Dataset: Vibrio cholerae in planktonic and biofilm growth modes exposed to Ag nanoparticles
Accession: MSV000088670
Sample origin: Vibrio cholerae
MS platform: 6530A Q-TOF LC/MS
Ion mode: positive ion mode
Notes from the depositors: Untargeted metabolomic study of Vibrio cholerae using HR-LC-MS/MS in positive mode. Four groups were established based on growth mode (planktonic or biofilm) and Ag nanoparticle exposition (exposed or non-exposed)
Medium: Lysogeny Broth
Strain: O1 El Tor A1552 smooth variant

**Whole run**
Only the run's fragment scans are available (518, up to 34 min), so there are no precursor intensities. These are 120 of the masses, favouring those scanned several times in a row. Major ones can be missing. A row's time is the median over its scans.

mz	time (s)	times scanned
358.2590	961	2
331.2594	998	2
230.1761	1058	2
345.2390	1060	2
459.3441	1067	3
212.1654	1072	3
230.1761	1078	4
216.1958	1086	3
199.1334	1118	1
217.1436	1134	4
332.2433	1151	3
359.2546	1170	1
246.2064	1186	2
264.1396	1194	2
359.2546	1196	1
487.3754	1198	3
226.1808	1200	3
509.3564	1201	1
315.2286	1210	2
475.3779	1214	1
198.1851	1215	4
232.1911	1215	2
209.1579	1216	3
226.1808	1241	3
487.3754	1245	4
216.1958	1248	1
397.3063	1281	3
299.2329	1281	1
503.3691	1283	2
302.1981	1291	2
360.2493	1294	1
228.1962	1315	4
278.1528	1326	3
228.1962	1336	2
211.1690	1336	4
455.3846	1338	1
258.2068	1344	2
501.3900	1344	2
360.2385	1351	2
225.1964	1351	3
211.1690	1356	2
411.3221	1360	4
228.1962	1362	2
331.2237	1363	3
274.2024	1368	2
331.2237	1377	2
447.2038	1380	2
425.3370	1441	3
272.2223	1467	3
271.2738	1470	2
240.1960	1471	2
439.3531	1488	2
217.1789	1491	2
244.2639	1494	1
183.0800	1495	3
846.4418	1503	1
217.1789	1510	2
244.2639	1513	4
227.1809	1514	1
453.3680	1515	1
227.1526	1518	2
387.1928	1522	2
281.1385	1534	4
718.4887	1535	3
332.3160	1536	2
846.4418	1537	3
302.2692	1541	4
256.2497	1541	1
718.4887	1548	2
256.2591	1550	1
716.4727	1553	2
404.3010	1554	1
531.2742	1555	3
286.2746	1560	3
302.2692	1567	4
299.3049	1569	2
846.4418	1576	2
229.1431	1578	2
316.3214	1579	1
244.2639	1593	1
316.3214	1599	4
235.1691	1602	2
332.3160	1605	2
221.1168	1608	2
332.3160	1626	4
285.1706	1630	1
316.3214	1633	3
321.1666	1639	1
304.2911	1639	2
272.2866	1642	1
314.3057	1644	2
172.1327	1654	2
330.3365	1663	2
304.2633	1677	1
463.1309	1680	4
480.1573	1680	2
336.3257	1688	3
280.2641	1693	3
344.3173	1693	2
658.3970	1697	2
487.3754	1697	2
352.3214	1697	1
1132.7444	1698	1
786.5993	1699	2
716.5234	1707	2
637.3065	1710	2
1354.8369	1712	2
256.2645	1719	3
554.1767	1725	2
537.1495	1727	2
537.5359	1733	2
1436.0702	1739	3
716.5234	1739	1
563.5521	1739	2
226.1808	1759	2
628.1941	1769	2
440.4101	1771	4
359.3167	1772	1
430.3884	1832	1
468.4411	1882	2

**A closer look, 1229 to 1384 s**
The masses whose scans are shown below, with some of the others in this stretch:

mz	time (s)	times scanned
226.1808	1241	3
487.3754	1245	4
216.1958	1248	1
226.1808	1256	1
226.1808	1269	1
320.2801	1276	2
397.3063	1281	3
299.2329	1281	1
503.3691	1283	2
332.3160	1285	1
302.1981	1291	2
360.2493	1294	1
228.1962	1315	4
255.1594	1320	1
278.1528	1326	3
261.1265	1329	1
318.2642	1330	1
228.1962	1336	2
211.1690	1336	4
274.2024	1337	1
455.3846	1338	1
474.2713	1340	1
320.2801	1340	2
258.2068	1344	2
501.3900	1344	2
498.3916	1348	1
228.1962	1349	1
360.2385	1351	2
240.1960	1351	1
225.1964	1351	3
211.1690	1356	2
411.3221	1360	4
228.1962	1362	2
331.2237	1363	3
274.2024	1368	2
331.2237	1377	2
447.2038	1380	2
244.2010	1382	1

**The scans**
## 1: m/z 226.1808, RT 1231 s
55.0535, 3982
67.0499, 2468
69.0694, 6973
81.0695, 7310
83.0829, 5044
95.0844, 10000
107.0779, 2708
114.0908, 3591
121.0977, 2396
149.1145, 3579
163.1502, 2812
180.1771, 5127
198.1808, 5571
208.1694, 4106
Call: Assigned product ions: 95.0844 C7H11+, 81.0695 C6H9+, 69.0694 C5H9+. Ion formula C13H24NO2+; adduct and structure open.

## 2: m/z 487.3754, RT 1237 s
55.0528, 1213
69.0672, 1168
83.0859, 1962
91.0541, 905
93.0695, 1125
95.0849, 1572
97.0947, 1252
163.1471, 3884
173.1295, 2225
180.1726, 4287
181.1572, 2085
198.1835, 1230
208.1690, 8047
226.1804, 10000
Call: Fragments: 208.1690 C13H22NO+, 181.1572 C12H21O+, 163.1471 C12H19+. Tentative composition C26H51N2O6+.

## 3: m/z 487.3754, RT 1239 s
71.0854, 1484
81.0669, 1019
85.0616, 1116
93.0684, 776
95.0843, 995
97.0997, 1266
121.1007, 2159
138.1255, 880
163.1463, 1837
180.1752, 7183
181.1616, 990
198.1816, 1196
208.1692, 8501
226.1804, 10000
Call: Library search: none. Formula: undetermined. By mass alone: 121.1007 C9H13+, 71.0854 C5H11+.

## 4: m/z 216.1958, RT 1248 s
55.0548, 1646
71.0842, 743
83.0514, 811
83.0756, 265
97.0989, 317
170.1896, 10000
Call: Peaks explained: 170.1896 C11H24N+, 55.0548 C4H7+. C12H26NO2+; most likely C12H25NO2 as [M+H]+. No structure assigned. Class: Carboxylic acids and derivatives.
Structure candidates for C12H25NO2 [M+H]+, most likely first: 2-aminododecanoic acid, CCCCCCCCCCC(N)C(=O)O: 0.46; CC(C)CCCCCCCC(N)C(=O)O (in silico): 0.08; none of these: 0.46

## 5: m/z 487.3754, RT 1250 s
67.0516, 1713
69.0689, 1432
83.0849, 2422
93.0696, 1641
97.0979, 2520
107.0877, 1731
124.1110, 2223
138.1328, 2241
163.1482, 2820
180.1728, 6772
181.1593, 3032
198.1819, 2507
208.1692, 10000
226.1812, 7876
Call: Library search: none. Formula: undetermined. By mass alone: 124.1110 C8H14N+, 93.0696 C7H9+, 83.0849 C6H11+.

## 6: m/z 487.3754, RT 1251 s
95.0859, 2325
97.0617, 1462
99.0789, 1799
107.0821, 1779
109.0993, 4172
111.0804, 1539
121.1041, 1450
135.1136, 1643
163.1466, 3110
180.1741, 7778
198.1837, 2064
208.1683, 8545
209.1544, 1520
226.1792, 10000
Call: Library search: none. Formula: undetermined. By mass alone: 111.0804 C7H11O+.

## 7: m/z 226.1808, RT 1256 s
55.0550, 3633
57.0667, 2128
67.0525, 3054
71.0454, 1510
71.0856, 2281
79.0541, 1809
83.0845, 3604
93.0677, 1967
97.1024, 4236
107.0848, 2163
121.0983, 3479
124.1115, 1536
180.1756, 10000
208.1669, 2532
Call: Ion formula C13H24NO2+; adduct and structure open. A better scan would help confirm this.

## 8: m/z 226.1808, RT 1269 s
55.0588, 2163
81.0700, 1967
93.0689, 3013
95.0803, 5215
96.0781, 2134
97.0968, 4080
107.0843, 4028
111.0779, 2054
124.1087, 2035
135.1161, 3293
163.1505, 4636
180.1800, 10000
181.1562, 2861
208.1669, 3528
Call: Fragment formulas: 135.1161 C10H15+, 107.0843 C8H11+, 93.0689 C7H9+, 81.0700 C6H9+. Ion formula C13H24NO2+; adduct and structure open. Much of the strong signal is not assigned to this ion.

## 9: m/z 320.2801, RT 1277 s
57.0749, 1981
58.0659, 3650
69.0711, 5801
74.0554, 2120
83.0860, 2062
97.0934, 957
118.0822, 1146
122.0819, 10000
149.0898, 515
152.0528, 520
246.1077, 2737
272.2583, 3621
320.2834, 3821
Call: Ion formula C17H38NO4+; adduct and structure open. A better scan would help confirm this.

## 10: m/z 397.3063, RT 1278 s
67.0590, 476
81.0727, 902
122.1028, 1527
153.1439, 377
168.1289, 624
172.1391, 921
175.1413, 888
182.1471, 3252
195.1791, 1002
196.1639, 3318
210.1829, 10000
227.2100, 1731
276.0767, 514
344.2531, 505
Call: Tentative composition C22H41N2O4+. A better scan would help confirm this. Much of the strong signal is not assigned to this ion.

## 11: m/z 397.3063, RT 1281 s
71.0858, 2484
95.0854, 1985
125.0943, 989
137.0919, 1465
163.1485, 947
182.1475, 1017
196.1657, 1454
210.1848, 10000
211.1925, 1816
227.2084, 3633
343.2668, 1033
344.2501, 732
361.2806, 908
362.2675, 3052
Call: Assigned ions: 362.2675 C22H36NO3+, 210.1848 C13H24NO+, 137.0919 C4H13N2O3+, 95.0854 C7H11+, 71.0858 C5H11+. Tentative composition C22H41N2O4+.

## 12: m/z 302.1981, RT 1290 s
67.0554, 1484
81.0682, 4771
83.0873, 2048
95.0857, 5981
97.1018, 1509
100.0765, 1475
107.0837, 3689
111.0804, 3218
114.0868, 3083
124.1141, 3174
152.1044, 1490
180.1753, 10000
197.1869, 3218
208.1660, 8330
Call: Tentative composition C15H28NO5+. A better scan would help confirm this.

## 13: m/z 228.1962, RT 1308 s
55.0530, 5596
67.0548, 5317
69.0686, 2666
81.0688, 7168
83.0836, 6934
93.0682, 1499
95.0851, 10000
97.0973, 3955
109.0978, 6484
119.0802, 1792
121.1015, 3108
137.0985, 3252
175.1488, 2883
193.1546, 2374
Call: Ion formula C13H26NO2+; adduct and structure open. A better scan would help confirm this.

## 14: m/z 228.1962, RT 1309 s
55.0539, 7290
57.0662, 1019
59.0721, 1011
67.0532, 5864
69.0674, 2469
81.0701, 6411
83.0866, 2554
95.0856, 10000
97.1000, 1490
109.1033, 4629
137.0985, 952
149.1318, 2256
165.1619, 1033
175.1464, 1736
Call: C13H26NO2+; most likely C13H25NO2 as [M+H]+. No structure assigned. A better scan would help confirm this.

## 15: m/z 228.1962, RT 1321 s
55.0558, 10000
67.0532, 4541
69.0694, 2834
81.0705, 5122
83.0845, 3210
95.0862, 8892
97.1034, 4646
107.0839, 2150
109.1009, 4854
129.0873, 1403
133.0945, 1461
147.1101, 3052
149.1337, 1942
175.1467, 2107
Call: Ion formula C13H26NO2+; adduct and structure open. A better scan would help confirm this.

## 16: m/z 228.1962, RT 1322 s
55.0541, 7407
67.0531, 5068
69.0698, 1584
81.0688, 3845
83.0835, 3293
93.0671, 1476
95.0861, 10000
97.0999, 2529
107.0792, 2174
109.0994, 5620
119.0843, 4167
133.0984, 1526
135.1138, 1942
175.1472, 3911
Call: Ion formula C13H26NO2+; adduct and structure open. A better scan would help confirm this.

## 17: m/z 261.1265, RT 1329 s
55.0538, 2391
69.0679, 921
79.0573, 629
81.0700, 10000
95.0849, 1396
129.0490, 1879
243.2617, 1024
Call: Peaks explained: 95.0849 C7H11+, 81.0700 C6H9+, 55.0538 C4H7+. Tentative composition C11H21N2O3S+.

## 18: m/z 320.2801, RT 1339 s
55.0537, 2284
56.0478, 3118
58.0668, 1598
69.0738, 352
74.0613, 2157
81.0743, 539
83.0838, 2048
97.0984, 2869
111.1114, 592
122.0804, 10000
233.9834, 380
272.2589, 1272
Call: Tentative composition C17H38NO4+. A better scan would help confirm this.

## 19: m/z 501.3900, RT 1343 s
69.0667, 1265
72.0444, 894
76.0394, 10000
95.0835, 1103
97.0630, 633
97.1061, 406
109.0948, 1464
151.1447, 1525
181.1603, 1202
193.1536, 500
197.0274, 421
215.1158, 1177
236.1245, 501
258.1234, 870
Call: Tentative composition C27H53N2O6+. A better scan would help confirm this.

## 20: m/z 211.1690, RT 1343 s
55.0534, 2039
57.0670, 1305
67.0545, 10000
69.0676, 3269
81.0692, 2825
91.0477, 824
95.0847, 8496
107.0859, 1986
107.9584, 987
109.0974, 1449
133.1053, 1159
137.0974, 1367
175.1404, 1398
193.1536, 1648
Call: Assigned ions: 95.0847 C7H11+, 67.0545 C5H7+. C13H23O2+; most likely C13H22O2 as [M+H]+. No structure assigned.
Structure candidates for C13H22O2 [M+H]+, most likely first: 1,5-Dimethyl-1-vinylhex-4-enyl propionate, C=CC(C)(CCC=C(C)C)OC(=O)CC: 0.28; Bornyl propanoate, CCC(=O)OC1CC2CCC1(C)C2(C)C: 0.13; ethyl (2E)-3-ethyl-7-methylocta-2,6-dienoate, CCOC(=O)C=C(CC)CCC=C(C)C: 0.07; Hydroxymethylpentylcyclohexenecarboxaldehyde, CC(C)(O)CCCC1=CCC(C=O)CC1: 0.03; none of these: 0.49

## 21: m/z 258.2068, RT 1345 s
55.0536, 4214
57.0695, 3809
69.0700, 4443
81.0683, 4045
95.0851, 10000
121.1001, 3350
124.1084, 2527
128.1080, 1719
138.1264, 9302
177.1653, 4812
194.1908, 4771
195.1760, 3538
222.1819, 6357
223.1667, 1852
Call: Fragments: 138.1264 C9H16N+, 95.0851 C7H11+, 69.0700 C5H9+, 55.0536 C4H7+. Ion formula C14H28NO3+; adduct and structure open.

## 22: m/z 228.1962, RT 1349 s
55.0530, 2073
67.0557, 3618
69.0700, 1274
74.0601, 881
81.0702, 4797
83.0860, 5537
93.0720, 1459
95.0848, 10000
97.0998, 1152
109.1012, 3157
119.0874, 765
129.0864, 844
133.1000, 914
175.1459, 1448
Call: Ion formula C13H26NO2+; adduct and structure open. A better scan would help confirm this.

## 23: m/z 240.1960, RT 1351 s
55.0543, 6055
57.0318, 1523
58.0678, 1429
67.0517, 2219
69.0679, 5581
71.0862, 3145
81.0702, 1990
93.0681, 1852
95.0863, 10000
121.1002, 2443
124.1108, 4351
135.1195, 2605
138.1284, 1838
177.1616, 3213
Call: Assigned product ions: 124.1108 C8H14N+, 71.0862 C5H11+, 55.0543 C4H7+. Ion formula C14H26NO2+; adduct and structure open.

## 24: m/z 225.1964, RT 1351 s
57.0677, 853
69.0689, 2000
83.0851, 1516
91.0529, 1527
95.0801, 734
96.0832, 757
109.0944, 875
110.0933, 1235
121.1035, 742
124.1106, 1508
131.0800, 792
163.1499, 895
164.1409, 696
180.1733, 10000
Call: Fragments: 180.1733 C12H22N+, 91.0529 C7H7+, 69.0689 C5H9+. C13H25N2O+; most likely C13H24N2O as [M+H]+. No structure assigned. Class: Carboxylic acids and derivatives.

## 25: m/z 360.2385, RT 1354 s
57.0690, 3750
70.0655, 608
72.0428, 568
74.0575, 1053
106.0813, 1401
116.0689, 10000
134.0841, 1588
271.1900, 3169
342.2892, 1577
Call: Fragment formulas: 271.1900 C15H27O4+, 70.0655 C4H8N+, 57.0690 C4H9+. Tentative composition C18H34NO6+.

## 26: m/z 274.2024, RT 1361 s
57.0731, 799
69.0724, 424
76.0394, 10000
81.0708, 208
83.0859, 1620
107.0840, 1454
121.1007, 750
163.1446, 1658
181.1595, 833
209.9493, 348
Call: C14H28NO4+; most likely C14H27NO4 as [M+H]+. No structure assigned. Class: Carboxylic acids and derivatives. A better scan would help confirm this.

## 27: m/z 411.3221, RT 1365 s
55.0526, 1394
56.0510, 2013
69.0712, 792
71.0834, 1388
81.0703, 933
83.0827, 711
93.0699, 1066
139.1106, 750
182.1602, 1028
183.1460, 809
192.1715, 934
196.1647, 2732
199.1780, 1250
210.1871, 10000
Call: Tentative composition C23H43N2O4+. A better scan would help confirm this.

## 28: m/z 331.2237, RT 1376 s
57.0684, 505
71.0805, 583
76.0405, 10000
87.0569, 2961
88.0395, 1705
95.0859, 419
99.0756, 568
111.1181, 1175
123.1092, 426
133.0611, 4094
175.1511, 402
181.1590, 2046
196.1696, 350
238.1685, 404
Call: Ion formula C16H31N2O5+; adduct and structure open. A better scan would help confirm this.

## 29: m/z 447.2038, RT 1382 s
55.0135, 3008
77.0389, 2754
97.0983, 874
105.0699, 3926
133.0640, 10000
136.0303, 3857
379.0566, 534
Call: Tentative composition C24H31O8+. A better scan would help confirm this.

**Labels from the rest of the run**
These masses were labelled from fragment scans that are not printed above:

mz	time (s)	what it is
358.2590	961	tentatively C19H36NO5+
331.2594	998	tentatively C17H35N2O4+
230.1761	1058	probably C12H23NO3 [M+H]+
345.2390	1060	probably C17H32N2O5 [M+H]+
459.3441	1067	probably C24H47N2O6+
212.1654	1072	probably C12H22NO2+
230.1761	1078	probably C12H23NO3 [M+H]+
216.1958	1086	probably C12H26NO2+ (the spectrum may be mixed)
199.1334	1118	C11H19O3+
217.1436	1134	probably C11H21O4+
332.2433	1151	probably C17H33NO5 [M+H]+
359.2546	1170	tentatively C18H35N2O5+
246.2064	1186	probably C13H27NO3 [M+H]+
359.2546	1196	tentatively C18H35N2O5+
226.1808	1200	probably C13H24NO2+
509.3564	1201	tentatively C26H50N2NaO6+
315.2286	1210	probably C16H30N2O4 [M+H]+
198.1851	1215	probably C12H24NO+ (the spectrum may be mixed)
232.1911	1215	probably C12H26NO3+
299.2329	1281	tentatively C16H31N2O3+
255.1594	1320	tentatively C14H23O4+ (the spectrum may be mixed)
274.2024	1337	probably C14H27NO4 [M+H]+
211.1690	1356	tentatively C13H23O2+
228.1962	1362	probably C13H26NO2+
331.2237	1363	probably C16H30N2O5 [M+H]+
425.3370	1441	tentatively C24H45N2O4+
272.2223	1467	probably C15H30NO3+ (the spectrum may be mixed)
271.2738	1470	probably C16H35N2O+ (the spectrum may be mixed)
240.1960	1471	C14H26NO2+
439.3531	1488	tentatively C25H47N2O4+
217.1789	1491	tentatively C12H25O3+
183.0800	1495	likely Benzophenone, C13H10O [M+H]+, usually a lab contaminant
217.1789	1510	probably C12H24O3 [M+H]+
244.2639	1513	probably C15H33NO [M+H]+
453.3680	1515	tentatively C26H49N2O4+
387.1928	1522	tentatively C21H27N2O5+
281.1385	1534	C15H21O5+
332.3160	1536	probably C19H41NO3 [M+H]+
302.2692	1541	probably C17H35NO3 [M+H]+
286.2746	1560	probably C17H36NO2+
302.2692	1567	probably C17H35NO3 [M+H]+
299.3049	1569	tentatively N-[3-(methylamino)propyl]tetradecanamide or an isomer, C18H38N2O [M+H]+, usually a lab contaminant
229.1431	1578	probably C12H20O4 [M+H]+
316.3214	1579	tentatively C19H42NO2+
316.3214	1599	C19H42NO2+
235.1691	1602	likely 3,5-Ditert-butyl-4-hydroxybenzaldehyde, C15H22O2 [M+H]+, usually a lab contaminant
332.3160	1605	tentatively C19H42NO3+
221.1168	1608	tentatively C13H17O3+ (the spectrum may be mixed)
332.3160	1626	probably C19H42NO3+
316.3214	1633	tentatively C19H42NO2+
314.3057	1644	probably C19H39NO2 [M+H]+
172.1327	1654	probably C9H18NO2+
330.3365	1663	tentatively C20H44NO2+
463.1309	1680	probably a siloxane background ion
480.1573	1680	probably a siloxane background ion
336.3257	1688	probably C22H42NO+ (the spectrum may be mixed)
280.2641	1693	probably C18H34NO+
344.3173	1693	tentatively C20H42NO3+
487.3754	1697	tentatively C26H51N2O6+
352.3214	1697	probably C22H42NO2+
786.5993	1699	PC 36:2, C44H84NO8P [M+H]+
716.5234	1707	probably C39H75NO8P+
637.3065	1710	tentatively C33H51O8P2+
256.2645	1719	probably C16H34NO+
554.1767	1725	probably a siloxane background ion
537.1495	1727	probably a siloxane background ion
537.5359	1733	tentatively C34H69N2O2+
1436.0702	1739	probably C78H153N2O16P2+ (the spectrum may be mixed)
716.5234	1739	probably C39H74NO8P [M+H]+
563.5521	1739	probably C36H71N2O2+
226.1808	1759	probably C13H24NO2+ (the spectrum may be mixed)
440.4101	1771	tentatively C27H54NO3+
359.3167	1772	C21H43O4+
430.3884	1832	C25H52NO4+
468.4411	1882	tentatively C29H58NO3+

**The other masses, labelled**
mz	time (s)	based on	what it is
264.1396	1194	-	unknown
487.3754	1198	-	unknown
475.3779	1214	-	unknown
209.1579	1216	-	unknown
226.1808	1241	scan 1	probably C13H24NO2+
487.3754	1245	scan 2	tentatively C26H51N2O6+
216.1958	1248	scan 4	probably C12H25NO2 [M+H]+
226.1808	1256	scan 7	probably C13H24NO2+
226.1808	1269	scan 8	probably C13H24NO2+ (the spectrum may be mixed)
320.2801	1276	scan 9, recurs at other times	probably C17H38NO4+ (perhaps background, or a peak's tail)
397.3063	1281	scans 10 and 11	tentatively C22H41N2O4+ (the spectrum may be mixed)
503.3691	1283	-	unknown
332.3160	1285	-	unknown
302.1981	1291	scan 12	tentatively C15H28NO5+
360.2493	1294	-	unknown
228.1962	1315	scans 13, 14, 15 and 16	probably C13H25NO2 [M+H]+
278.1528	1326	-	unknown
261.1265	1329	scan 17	tentatively C11H21N2O3S+
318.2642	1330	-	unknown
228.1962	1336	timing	probably [M+NH4]+ of the molecule that gives 211.1690 (C13H22O2)
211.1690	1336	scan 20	probably C13H22O2 [M+H]+
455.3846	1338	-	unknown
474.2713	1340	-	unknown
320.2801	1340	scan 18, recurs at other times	tentatively C17H38NO4+ (perhaps background, or a peak's tail)
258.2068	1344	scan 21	C14H28NO3+
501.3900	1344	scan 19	tentatively C27H53N2O6+
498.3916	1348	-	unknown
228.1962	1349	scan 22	probably C13H26NO2+
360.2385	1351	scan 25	tentatively C18H34NO6+
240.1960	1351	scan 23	probably C14H26NO2+
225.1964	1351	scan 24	probably C13H24N2O [M+H]+
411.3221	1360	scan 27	tentatively C23H43N2O4+
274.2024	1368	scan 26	probably C14H27NO4 [M+H]+
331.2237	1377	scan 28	probably C16H31N2O5+
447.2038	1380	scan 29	tentatively C24H31O8+
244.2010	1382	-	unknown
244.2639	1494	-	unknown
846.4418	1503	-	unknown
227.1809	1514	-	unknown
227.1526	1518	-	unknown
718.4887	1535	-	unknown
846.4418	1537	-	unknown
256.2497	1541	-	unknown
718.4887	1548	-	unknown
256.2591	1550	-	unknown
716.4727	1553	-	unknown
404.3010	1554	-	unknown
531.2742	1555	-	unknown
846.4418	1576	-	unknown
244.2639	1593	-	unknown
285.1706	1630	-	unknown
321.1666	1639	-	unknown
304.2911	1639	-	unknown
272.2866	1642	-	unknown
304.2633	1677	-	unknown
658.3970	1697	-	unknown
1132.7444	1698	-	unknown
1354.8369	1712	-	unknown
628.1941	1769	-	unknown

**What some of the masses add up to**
- At 1336 s, 2 masses probably come from one molecule, C13H22O2: 211.1690 [M+H]+ and 228.1962 [M+NH4]+.